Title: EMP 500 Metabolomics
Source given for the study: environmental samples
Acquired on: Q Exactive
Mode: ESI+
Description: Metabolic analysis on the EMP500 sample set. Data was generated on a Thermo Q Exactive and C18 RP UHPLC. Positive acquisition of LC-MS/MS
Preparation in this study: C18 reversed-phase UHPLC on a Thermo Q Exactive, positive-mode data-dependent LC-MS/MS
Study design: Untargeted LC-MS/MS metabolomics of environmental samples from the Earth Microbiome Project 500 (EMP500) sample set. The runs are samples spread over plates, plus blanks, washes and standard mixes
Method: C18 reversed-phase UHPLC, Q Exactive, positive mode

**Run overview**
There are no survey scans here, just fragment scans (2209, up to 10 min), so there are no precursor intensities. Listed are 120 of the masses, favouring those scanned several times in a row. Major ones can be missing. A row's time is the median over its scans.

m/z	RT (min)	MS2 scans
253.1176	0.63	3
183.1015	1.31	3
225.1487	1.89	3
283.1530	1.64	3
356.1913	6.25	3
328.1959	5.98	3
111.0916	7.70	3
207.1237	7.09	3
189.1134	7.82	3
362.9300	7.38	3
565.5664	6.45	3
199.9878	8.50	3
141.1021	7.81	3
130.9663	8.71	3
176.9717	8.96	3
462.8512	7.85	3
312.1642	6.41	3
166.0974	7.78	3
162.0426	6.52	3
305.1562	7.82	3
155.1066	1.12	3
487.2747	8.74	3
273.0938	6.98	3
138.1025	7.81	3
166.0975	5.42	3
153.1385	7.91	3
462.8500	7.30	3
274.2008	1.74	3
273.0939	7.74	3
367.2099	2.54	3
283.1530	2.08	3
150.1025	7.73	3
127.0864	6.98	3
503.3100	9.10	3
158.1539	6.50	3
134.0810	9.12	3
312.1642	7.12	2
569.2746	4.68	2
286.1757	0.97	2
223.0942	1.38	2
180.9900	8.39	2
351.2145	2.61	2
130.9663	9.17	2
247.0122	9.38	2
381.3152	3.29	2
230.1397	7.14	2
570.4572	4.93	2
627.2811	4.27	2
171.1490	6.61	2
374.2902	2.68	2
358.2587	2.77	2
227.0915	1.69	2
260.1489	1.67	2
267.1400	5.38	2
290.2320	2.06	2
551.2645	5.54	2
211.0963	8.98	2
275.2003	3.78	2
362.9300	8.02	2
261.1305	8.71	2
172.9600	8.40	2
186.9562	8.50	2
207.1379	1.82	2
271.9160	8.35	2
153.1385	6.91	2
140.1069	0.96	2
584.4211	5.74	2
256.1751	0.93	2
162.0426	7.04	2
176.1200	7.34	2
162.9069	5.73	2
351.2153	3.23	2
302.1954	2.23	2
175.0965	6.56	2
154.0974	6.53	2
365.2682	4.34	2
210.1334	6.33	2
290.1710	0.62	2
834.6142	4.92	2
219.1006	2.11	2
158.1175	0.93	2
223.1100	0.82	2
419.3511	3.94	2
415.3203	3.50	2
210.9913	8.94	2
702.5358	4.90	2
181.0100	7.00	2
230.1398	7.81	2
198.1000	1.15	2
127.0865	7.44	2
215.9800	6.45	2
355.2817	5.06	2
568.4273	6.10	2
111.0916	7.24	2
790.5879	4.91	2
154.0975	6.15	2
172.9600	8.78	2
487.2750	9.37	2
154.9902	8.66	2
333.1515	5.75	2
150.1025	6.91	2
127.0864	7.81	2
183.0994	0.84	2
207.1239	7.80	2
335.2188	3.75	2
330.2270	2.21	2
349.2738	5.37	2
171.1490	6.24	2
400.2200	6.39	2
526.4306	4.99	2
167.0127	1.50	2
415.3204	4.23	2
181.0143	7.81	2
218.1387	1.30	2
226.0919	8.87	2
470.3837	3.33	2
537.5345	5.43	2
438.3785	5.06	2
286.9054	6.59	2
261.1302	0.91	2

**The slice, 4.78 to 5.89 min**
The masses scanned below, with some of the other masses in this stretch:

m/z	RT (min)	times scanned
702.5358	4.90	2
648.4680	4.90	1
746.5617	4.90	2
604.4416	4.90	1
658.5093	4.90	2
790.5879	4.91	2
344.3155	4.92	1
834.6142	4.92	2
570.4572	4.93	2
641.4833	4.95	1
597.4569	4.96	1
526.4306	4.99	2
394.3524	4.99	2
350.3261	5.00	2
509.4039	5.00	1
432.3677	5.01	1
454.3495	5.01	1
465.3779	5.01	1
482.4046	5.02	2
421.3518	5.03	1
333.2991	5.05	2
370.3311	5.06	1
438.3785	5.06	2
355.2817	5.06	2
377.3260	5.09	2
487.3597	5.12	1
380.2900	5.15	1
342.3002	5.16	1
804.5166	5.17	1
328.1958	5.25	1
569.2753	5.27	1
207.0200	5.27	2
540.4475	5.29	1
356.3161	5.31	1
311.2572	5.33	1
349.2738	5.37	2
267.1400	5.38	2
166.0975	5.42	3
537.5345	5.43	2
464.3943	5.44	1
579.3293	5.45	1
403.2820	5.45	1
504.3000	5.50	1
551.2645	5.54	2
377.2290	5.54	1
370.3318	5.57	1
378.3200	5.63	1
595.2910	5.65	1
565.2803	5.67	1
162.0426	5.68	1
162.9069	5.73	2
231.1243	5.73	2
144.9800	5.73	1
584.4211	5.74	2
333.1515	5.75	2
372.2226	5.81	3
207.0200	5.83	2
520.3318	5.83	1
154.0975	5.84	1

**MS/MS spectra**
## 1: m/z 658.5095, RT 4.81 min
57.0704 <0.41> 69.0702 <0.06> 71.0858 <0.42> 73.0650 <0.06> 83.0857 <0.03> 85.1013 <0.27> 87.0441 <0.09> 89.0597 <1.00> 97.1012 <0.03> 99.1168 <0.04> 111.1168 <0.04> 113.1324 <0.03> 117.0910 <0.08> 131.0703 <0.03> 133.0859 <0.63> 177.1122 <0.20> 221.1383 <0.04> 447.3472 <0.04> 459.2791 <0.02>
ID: Tentatively C13-Alcohol-10-ethoxylate, CCCCCCCCCCCCCOCCOCCOCCOCCOCCOCCOCCOCCOCCOCCO or a related isomer (C33H68O11, [M+NH4]+). Class: Organooxygen compounds.
Peaks:
57.0704 C4H9+
69.0702 C5H9+
71.0858 C5H11+
73.0650 C4H9O+
85.1013 C6H13+
87.0441 C4H7O2+
89.0597 C4H9O2+
99.1168 C7H15+
111.1168 C8H15+
117.0910 C6H13O2+
133.0859 C6H13O3+
177.1122 C8H17O4+
Possible structures for C33H68O11 [M+NH4]+ (probability):
C13-Alcohol-10-ethoxylate, CCCCCCCCCCCCCOCCOCCOCCOCCOCCOCCOCCOCCOCCOCCO, p=0.38
CC(C)CCCCCCCCCCOCCOCCOCCOCCOCCOCCOCCOCCOCCOCCO, p=0.04
none of these, p=0.58

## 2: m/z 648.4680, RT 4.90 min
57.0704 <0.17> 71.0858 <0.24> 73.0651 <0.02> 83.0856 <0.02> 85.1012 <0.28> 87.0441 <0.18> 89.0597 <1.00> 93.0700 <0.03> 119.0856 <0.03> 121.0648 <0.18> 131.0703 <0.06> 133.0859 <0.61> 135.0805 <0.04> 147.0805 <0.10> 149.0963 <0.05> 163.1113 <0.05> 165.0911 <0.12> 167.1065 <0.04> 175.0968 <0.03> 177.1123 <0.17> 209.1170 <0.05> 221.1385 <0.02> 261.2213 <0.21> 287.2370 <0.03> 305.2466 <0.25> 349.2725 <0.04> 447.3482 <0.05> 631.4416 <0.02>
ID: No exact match. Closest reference: Nonoxynol-9, CCCCCCCCCc1ccc(OCCOCCOCCOCCOCCOCCOCCOCCOCCO)cc1 ([M+NH4]+ 634.4525), shifted by +14.0157 (+CH2). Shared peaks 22, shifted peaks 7. Ion C34H66NO10+, neutral C34H62O10. Reads as one more CH2 (methylated form or homolog). The formula is firmer than the structure.
Peaks:
57.0704 C4H9+
71.0858 C5H11+
85.1012 C6H13+
87.0441 C4H7O2+
93.0700 C7H9+
119.0856 C9H11+
121.0648 C8H9O+
131.0703 C6H11O3+
135.0805 C9H11O+
147.0805 C10H11O+
149.0963 C10H13O+
163.1113 C11H15O+
165.0911 C10H13O2+
175.0968 C8H15O4+
209.1170 C12H17O3+
261.2213 C18H29O+
287.2370 C20H31O+
305.2466 C20H33O2+
349.2725 C22H37O3+
631.4416 C34H63O10+ (NH3 lost)

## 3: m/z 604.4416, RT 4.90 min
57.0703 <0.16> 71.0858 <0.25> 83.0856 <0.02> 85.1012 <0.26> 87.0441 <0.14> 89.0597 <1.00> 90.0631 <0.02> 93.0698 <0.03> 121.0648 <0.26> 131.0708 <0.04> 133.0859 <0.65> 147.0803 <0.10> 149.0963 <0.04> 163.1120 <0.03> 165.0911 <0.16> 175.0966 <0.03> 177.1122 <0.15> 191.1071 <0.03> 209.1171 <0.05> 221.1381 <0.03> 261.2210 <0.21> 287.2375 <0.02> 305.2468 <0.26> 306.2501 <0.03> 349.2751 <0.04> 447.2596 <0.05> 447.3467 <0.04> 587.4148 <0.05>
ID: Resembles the [M+NH4]+ spectrum of Nonoxynol-9 (CCCCCCCCCc1ccc(OCCOCCOCCOCCOCCOCCOCCOCCOCCO)cc1, m/z 634.4525); the precursor differs by -CH2O. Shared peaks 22, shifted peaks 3. So [M+NH4]+ of C32H58O9. The formula is firmer than the structure.
Peaks:
57.0703 C4H9+
71.0858 C5H11+
85.1012 C6H13+
87.0441 C4H7O2+
93.0698 C7H9+
121.0648 C8H9O+
131.0708 C6H11O3+
147.0803 C10H11O+
149.0963 C10H13O+
163.1120 C11H15O+
165.0911 C10H13O2+
175.0966 C8H15O4+
191.1071 C12H15O2+
209.1171 C12H17O3+
261.2210 C18H29O+
305.2468 C20H33O2+
587.4148 C32H59O9+ (NH3 lost)

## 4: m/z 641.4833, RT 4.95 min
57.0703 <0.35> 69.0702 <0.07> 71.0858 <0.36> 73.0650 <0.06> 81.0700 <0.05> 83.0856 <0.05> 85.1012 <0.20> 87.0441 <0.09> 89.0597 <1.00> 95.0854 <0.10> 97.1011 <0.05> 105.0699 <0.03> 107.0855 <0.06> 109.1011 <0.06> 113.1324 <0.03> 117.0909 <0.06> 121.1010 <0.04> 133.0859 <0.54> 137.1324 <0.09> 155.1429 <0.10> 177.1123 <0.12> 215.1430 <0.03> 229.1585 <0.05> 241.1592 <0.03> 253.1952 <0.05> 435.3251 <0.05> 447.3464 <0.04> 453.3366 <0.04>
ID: Elutes with scan 1, and together they fit one molecule, C33H68O11, as [M+NH4]+ there and [M+H]+ here. So this ion is probably C33H69O11+.
Peaks:
57.0703 C4H9+
69.0702 C5H9+
71.0858 C5H11+
73.0650 C4H9O+
81.0700 C6H9+
83.0856 C6H11+
85.1012 C6H13+
87.0441 C4H7O2+
89.0597 C4H9O2+
95.0854 C7H11+
97.1011 C7H13+
107.0855 C8H11+
109.1011 C8H13+
117.0909 C6H13O2+
133.0859 C6H13O3+
137.1324 C10H17+
155.1429 C10H19O+
177.1123 C8H17O4+
229.1585 C16H21O+
253.1952 C19H25+
Possible structures for C33H68O11 [M+H]+ (probability):
C13-Alcohol-10-ethoxylate, CCCCCCCCCCCCCOCCOCCOCCOCCOCCOCCOCCOCCOCCOCCO, p=0.16
none of these, p=0.84

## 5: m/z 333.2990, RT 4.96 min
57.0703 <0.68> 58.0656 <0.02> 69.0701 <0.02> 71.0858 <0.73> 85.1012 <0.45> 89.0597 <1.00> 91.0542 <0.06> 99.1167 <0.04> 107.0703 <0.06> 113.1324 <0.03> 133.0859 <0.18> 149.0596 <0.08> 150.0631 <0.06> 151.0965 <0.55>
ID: The ion is C19H41O4+. Class: Organooxygen compounds.
Peaks:
57.0703 C4H9+
71.0858 C5H11+
85.1012 C6H13+
91.0542 C7H7+
99.1167 C7H15+
107.0703 C4H11O3+
151.0965 C6H15O4+

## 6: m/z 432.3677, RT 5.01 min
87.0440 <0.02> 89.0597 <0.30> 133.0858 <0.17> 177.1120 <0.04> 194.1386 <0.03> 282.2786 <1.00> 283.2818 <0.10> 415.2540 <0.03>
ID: Tentative composition C24H50NO5+.
Peaks:
282.2786 C18H36NO+

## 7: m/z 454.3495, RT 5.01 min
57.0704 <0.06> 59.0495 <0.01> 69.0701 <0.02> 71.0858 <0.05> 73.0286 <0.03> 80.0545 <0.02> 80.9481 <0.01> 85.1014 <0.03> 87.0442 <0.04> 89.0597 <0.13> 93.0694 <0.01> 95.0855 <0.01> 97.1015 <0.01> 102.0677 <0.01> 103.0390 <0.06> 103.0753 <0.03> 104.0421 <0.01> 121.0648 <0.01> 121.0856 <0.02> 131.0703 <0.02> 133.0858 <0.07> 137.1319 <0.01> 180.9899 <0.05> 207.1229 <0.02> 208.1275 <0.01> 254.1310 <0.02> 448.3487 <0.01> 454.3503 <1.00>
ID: Fragments with one fitting formula: 137.1319 C10H17+, 131.0703 C6H11O3+, 121.0856 C5H13O3+, 121.0648 C8H9O+, 103.0390 C4H7O3+, 97.1015 C7H13+, 95.0855 C7H11+, 93.0694 C7H9+, 89.0597 C4H9O2+, 87.0442 C4H7O2+, 85.1014 C6H13+, 73.0286 C3H5O2+, 71.0858 C5H11+, 69.0701 C5H9+, 59.0495 C3H7O+, 57.0704 C4H9+. Commonly read as 89.0597 (polyethylene glycol unit), though other structures fit. No formula scored well. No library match.

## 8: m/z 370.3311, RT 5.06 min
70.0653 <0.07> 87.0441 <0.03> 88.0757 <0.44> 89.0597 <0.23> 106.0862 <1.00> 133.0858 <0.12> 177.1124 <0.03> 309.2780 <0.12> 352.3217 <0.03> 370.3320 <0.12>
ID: [M+H]+ of C22H43NO3. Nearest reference: FA 18:1 amide of diethanolamine; the fit is partial. (N-acyl amide).
Peaks:
70.0653 C4H8N+
88.0757 C4H10NO+
106.0862 C4H12NO2+
309.2780 C20H37O2+ (C2H7NO lost)
352.3217 C22H42NO2+ (H2O lost)
370.3320 precursor

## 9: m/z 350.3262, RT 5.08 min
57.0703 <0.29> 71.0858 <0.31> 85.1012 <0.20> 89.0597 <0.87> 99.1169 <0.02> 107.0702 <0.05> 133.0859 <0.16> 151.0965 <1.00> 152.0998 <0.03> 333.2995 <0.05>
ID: Tentatively 2-[2-(2-tridecoxyethoxy)ethoxy]ethanol, CCCCCCCCCCCCCOCCOCCOCCO or a related isomer (C19H40O4, [M+NH4]+). Class: Organooxygen compounds.
Peaks:
57.0703 C4H9+
71.0858 C5H11+
85.1012 C6H13+
107.0702 C4H11O3+
151.0965 C6H15O4+
333.2995 C19H41O4+ (NH3 lost)

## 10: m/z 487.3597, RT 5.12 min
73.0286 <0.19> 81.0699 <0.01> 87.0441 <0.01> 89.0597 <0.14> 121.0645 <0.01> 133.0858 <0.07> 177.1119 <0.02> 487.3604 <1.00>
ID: C25H52NaO7+; most likely C25H52O7 as [M+Na]+. No structure assigned. Class: Organooxygen compounds. Another ion of the same compound would help confirm this.
Peaks:
73.0286 C3H5O2+
487.3604 precursor

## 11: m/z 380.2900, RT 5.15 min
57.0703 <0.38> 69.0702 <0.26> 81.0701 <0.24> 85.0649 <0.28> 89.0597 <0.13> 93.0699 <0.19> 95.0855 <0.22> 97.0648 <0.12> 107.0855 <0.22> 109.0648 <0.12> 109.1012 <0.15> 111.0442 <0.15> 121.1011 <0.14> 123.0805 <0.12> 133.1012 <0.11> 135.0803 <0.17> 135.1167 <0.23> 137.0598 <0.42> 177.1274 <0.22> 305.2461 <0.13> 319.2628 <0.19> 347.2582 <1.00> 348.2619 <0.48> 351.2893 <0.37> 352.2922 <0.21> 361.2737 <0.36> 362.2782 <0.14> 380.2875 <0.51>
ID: Fragments with one fitting formula: 135.1167 C10H15+, 133.1012 C10H13+, 123.0805 C8H11O+, 121.1011 C9H13+, 111.0442 C6H7O2+, 109.1012 C8H13+, 109.0648 C7H9O+, 107.0855 C8H11+, 97.0648 C6H9O+, 95.0855 C7H11+, 93.0699 C7H9+, 89.0597 C4H9O2+, 85.0649 C5H9O+, 81.0701 C6H9+, 69.0702 C5H9+, 57.0703 C4H9+. No formula scored well. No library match.

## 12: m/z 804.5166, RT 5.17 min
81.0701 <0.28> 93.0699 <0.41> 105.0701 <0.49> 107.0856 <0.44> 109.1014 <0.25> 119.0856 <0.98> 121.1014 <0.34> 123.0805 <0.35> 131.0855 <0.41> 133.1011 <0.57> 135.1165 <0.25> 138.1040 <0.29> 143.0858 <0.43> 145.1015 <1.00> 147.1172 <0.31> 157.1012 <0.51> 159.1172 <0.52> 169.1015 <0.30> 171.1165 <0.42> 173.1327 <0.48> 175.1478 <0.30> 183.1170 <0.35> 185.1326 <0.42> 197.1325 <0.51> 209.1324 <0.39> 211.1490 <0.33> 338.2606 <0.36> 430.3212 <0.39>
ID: Tentative composition C45H75NO9P+.
Peaks:
81.0701 C6H9+
93.0699 C7H9+
105.0701 C8H9+
107.0856 C8H11+
109.1014 C8H13+
119.0856 C9H11+
121.1014 C9H13+
123.0805 C8H11O+
131.0855 C10H11+
133.1011 C10H13+
135.1165 C10H15+
143.0858 C11H11+
145.1015 C11H13+
147.1172 C11H15+
157.1012 C12H13+
159.1172 C12H15+
169.1015 C13H13+
171.1165 C13H15+
173.1327 C13H17+
175.1478 C13H19+
183.1170 C14H15+
185.1326 C14H17+
197.1325 C15H17+
209.1324 C16H17+
211.1490 C16H19+

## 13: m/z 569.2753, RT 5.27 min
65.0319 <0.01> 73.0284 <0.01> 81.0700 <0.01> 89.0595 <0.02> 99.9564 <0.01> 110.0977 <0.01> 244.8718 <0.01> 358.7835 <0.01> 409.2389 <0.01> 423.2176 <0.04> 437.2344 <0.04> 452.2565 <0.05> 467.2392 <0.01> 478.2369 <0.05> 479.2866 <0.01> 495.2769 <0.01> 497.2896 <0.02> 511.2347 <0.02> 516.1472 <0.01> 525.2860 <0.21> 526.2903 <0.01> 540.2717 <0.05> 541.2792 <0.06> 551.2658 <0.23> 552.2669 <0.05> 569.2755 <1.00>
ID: C33H37N4O5+; most likely C33H36N4O5 as [M+H]+. No structure assigned.
Peaks:
73.0284 C3H5O2+
81.0700 C6H9+
423.2176 C27H27N4O+
437.2344 C28H29N4O+
478.2369 C32H32NO3+ (CH5N3O2 lost)
497.2896 C31H37N4O2+ (C2O3 lost)
511.2347 C30H31N4O4+ (C3H6O lost)
525.2860 C32H37N4O3+ (CO2 lost)
540.2717 C32H36N4O4+•
541.2792 C32H37N4O4+ (CO lost)
551.2658 C33H35N4O4+ (H2O lost)
569.2755 precursor
Possible structures for C33H36N4O5 [M+H]+ (probability):
C=CC1C2=Cc3[nH]c(c(CCC(=O)O)c3C)C=c3[nH]c(c(C)c3CCC(=O)O)=Cc3[nH]c(c(=CO)c3C)=CC(=C1C)N2, p=0.14
C=Cc1c2[nH]c(c1C)C=C1NC(=C(C=O)c3[nH]c(c(C)c3C(=O)O)C=c3[nH]c(c(C)c3CC)=C2)C(CCC(=O)O)C1C, p=0.10
COC(=O)CCC1C2=C3c4[nH]c(c(C)c4C(=O)C3C(=O)O)C=c3[nH]c(c(C)c3C)=Cc3[nH]c(c(C)c3C)C=C(N2)C1C, p=0.09
C=Cc1c2[nH]c(c1C)C=C1NC(=Cc3[nH]c(c(C)c3C(=O)O)C=c3[nH]c(c(C)c3CC)=C2C=O)C(CCC(=O)O)C1C, p=0.06
none of these, p=0.61

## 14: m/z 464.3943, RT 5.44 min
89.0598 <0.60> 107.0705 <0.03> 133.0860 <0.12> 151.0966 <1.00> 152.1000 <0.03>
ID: Tentative composition C25H54NO6+. Another ion of the same compound would help confirm this.
Peaks:
151.0966 C6H15O4+

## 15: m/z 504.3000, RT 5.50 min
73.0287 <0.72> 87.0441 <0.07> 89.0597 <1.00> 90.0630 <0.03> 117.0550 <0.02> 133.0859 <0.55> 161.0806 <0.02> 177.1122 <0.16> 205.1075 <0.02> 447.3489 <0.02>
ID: C21H46NO12+; most likely C21H42O12 as [M+NH4]+. No structure assigned. Class: Carboxylic acids and derivatives.
Peaks:
73.0287 C3H5O2+
87.0441 C4H7O2+
89.0597 C4H9O2+
133.0859 C6H13O3+
177.1122 C8H17O4+

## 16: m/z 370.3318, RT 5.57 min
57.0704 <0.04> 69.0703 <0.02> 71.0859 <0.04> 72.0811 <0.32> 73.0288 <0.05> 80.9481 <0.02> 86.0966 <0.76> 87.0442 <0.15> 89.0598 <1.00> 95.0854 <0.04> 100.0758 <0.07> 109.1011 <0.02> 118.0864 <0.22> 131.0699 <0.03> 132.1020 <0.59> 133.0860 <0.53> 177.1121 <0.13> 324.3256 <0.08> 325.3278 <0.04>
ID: C22H43NO3, [M+H]+: Leu-C16:0 or an isomer (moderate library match). C(CCCCCCCCCCCCCC)C(=O)NC(CC(C)C)C(=O)O Branching and double-bond position are not determined by this spectrum.
Peaks:
57.0704 C4H9+
69.0703 C5H9+
71.0859 C5H11+
72.0811 C4H10N+
86.0966 C5H12N+
95.0854 C7H11+
109.1011 C8H13+
118.0864 C5H12NO2+
132.1020 C6H14NO2+
324.3256 C21H42NO+ (CH2O2 lost)

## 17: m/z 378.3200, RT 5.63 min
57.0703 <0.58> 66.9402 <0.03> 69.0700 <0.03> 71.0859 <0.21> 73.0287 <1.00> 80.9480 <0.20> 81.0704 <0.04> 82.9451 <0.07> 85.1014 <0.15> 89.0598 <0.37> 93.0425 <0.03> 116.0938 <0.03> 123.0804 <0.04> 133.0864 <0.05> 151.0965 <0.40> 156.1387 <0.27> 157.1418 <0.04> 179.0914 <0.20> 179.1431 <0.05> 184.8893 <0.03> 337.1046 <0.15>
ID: The ion is C20H44NO5+.
Peaks:
57.0703 C4H9+
71.0859 C5H11+
73.0287 C3H5O2+
81.0704 C6H9+
85.1014 C6H13+
151.0965 C6H15O4+
156.1387 C9H18NO+
179.0914 C7H15O5+
179.1431 C12H19O+

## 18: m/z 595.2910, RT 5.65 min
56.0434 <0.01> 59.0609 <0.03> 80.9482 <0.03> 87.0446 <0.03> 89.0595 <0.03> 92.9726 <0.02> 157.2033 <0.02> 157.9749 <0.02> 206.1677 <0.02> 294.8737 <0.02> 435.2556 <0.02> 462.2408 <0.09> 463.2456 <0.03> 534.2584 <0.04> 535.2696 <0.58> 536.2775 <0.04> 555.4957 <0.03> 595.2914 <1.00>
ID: Mass differences fit C2H4O2 to 535.2696. Fragments with one fitting formula: 89.0595 C4H9O2+. No formula scored well. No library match.

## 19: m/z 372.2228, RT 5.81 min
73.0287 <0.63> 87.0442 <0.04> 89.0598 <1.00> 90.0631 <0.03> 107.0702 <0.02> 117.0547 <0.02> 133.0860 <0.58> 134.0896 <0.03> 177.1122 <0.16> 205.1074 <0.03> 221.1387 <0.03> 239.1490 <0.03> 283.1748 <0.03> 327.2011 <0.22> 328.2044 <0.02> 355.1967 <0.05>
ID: C15H34NO9+; most likely C15H30O9 as [M+NH4]+. No structure assigned. Class: Carboxylic acids and derivatives.
Peaks:
73.0287 C3H5O2+
89.0598 C4H9O2+
133.0860 C6H13O3+
177.1122 C8H17O4+
327.2011 C14H31O8+ (CH3NO lost)
355.1967 C15H31O9+ (NH3 lost)
Possible structures for C15H30O9 [M+NH4]+ (probability):
O=COCCOCCOCCOCCOCCOCCOCCO (in silico), p=0.22
O=C(O)CCOCCOCCOCCOCCOCCOCCO, p=0.05
none of these, p=0.73

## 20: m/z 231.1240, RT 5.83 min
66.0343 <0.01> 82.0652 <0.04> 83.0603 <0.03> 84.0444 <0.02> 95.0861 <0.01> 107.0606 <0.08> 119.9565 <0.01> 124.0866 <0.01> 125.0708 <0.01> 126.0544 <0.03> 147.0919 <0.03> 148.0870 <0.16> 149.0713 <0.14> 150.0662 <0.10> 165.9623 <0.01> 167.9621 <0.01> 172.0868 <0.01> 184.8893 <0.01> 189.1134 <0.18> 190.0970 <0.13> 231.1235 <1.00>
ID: The ion is C12H15N4O+.
Peaks:
66.0343 C4H4N+
82.0652 C5H8N+
83.0603 C4H7N2+
84.0444 C4H6NO+
107.0606 C6H7N2+
124.0866 C6H10N3+
125.0708 C6H9N2O+
126.0544 C4H6N4O+•
147.0919 C9H11N2+ (C3H4N2O lost)
148.0870 C8H10N3+ (C4H5NO lost)
149.0713 C8H9N2O+ (C4H6N2 lost)
150.0662 C7H8N3O+ (C5H7N lost)
172.0868 C10H10N3+ (C2H5NO lost)
189.1134 C10H13N4+ (C2H2O lost)
190.0970 C10H12N3O+ (C2H3N lost)
231.1235 precursor

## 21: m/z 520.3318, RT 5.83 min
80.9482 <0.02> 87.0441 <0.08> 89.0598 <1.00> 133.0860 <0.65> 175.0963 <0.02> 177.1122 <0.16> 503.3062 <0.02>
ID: undecaethylene glycol, C22H46O12, [M+NH4]+, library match (level 2). SMILES OCCOCCOCCOCCOCCOCCOCCOCCOCCOCCOCCO. Belongs to Organic oxygen compounds > Organooxygen compounds.
Peaks:
87.0441 C4H7O2+
89.0598 C4H9O2+ from *CCOCCO
133.0860 C6H13O3+ from *CCOCCOCCO
175.0963 C8H15O4+
177.1122 C8H17O4+ from *CCOCCOCCOCCO
503.3062 C22H47O12+ (NH3 lost)

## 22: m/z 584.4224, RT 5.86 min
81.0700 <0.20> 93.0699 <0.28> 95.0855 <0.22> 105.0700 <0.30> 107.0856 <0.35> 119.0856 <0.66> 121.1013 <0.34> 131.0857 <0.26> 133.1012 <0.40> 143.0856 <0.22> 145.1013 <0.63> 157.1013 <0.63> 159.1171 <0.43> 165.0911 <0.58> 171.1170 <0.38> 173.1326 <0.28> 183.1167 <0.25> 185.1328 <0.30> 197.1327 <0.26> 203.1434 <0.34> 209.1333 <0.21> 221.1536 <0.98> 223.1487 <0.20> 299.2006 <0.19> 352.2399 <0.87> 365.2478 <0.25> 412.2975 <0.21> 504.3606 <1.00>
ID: Fragments with one fitting formula: 173.1326 C13H17+, 171.1170 C13H15+, 159.1171 C12H15+, 157.1013 C12H13+, 145.1013 C11H13+, 143.0856 C11H11+, 133.1012 C10H13+, 131.0857 C10H11+, 121.1013 C9H13+, 119.0856 C9H11+, 107.0856 C8H11+, 105.0700 C8H9+, 95.0855 C7H11+, 93.0699 C7H9+, 81.0700 C6H9+. Candidate ion formulas, none certain: C36H59NO3P+, score 0.11. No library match.

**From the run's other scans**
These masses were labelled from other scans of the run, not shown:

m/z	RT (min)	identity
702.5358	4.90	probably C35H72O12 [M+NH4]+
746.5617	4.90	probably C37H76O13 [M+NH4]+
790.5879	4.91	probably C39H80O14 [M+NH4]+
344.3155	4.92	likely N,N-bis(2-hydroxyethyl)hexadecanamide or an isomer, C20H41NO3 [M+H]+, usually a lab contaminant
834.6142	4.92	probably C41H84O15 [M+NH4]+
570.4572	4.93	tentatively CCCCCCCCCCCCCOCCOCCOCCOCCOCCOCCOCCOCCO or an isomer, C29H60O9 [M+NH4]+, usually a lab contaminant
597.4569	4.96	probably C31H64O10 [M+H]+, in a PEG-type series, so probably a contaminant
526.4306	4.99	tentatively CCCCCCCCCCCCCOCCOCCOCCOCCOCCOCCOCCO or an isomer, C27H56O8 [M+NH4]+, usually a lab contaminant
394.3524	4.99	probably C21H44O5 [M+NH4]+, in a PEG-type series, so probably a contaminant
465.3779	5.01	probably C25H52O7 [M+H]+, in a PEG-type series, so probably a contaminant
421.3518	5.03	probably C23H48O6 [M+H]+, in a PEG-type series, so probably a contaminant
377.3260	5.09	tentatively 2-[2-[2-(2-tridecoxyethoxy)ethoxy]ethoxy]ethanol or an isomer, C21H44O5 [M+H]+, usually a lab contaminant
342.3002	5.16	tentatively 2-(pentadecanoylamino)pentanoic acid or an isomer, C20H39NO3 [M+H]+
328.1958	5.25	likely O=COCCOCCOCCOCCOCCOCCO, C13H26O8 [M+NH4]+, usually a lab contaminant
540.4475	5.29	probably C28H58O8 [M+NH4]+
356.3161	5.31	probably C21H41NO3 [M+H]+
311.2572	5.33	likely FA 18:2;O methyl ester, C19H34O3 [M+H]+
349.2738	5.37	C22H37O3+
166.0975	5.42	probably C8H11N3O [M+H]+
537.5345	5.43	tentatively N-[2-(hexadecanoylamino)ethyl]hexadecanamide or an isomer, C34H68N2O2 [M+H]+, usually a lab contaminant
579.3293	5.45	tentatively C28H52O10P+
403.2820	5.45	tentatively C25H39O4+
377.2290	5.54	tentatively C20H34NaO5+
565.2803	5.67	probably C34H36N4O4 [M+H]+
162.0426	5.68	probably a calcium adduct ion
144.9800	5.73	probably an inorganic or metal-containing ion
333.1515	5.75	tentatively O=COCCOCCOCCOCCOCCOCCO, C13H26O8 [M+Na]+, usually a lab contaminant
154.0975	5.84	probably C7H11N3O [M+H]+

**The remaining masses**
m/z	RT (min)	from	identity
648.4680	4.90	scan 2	probably C34H62O10 [M+NH4]+
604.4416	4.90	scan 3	probably C32H58O9 [M+NH4]+
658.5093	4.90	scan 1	tentatively C13-Alcohol-10-ethoxylate or an isomer, C33H68O11 [M+NH4]+, usually a lab contaminant
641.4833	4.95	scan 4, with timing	probably [M+H]+ of the molecule that gives 658.5093 (tentatively C13-Alcohol-10-ethoxylate or an isomer), usually a lab contaminant
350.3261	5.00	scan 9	tentatively 2-[2-(2-tridecoxyethoxy)ethoxy]ethanol or an isomer, C19H40O4 [M+NH4]+, usually a lab contaminant
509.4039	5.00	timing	probably [M+H]+ of the molecule that gives 526.4306 (tentatively CCCCCCCCCCCCCOCCOCCOCCOCCOCCOCCOCCO or an isomer), usually a lab contaminant
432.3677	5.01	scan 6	tentatively C24H50NO5+
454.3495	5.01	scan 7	not assigned
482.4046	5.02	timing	probably [M+NH4]+ of the molecule that gives 465.3779 (C25H52O7), in a PEG-type series, so probably a contaminant
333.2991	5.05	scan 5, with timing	probably [M+H]+ of the molecule that gives 350.3261 (tentatively 2-[2-(2-tridecoxyethoxy)ethoxy]ethanol or an isomer), usually a lab contaminant
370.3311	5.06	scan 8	tentatively FA 18:1 amide of diethanolamine or an isomer, C22H43NO3 [M+H]+, usually a lab contaminant
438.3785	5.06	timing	probably [M+NH4]+ of the molecule that gives 421.3518 (C23H48O6), in a PEG-type series, so probably a contaminant
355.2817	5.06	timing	probably [M+Na]+ of the molecule that gives 350.3261 (tentatively 2-[2-(2-tridecoxyethoxy)ethoxy]ethanol or an isomer), usually a lab contaminant
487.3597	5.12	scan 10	probably C25H52O7 [M+Na]+
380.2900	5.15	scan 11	not assigned
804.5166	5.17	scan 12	tentatively C45H75NO9P+
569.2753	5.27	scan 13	probably C33H36N4O5 [M+H]+
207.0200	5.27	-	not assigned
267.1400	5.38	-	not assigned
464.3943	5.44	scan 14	tentatively C25H54NO6+
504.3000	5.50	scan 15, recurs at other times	probably C21H42O12 [M+NH4]+ (perhaps background, or a peak's tail)
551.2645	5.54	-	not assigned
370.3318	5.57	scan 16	tentatively Leu-C16:0 or an isomer, C22H43NO3 [M+H]+
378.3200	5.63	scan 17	C20H44NO5+
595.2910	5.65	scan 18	not assigned
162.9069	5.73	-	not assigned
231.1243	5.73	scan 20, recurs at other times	C12H15N4O+ (perhaps background, or a peak's tail)
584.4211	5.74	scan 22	not assigned
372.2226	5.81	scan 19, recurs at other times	probably C15H30O9 [M+NH4]+ (perhaps background, or a peak's tail)
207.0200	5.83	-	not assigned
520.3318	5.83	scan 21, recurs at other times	putatively undecaethylene glycol, C22H46O12 [M+NH4]+, usually a lab contaminant (perhaps background, or a peak's tail)

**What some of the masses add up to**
- At 4.90 min, 2 masses probably come from one molecule, tentatively C13-Alcohol-10-ethoxylate or an isomer (C33H68O11), usually a lab contaminant: 658.5093 [M+NH4]+ and 641.4833 [M+H]+.
- At 4.99 min, 2 masses probably come from one molecule, tentatively CCCCCCCCCCCCCOCCOCCOCCOCCOCCOCCOCCO or an isomer (C27H56O8), usually a lab contaminant: 526.4306 [M+NH4]+ and 509.4039 [M+H]+.
- At 5.00 min, 3 masses probably come from one molecule, tentatively 2-[2-(2-tridecoxyethoxy)ethoxy]ethanol or an isomer (C19H40O4), usually a lab contaminant: 350.3261 [M+NH4]+, 333.2991 [M+H]+ and 355.2817 [M+Na]+.
- At 5.01 min, 2 masses probably come from one molecule, C25H52O7, in a PEG-type series, so probably a contaminant: 465.3779 [M+H]+ and 482.4046 [M+NH4]+.
- At 5.03 min, 2 masses probably come from one molecule, C23H48O6, in a PEG-type series, so probably a contaminant: 421.3518 [M+H]+ and 438.3785 [M+NH4]+.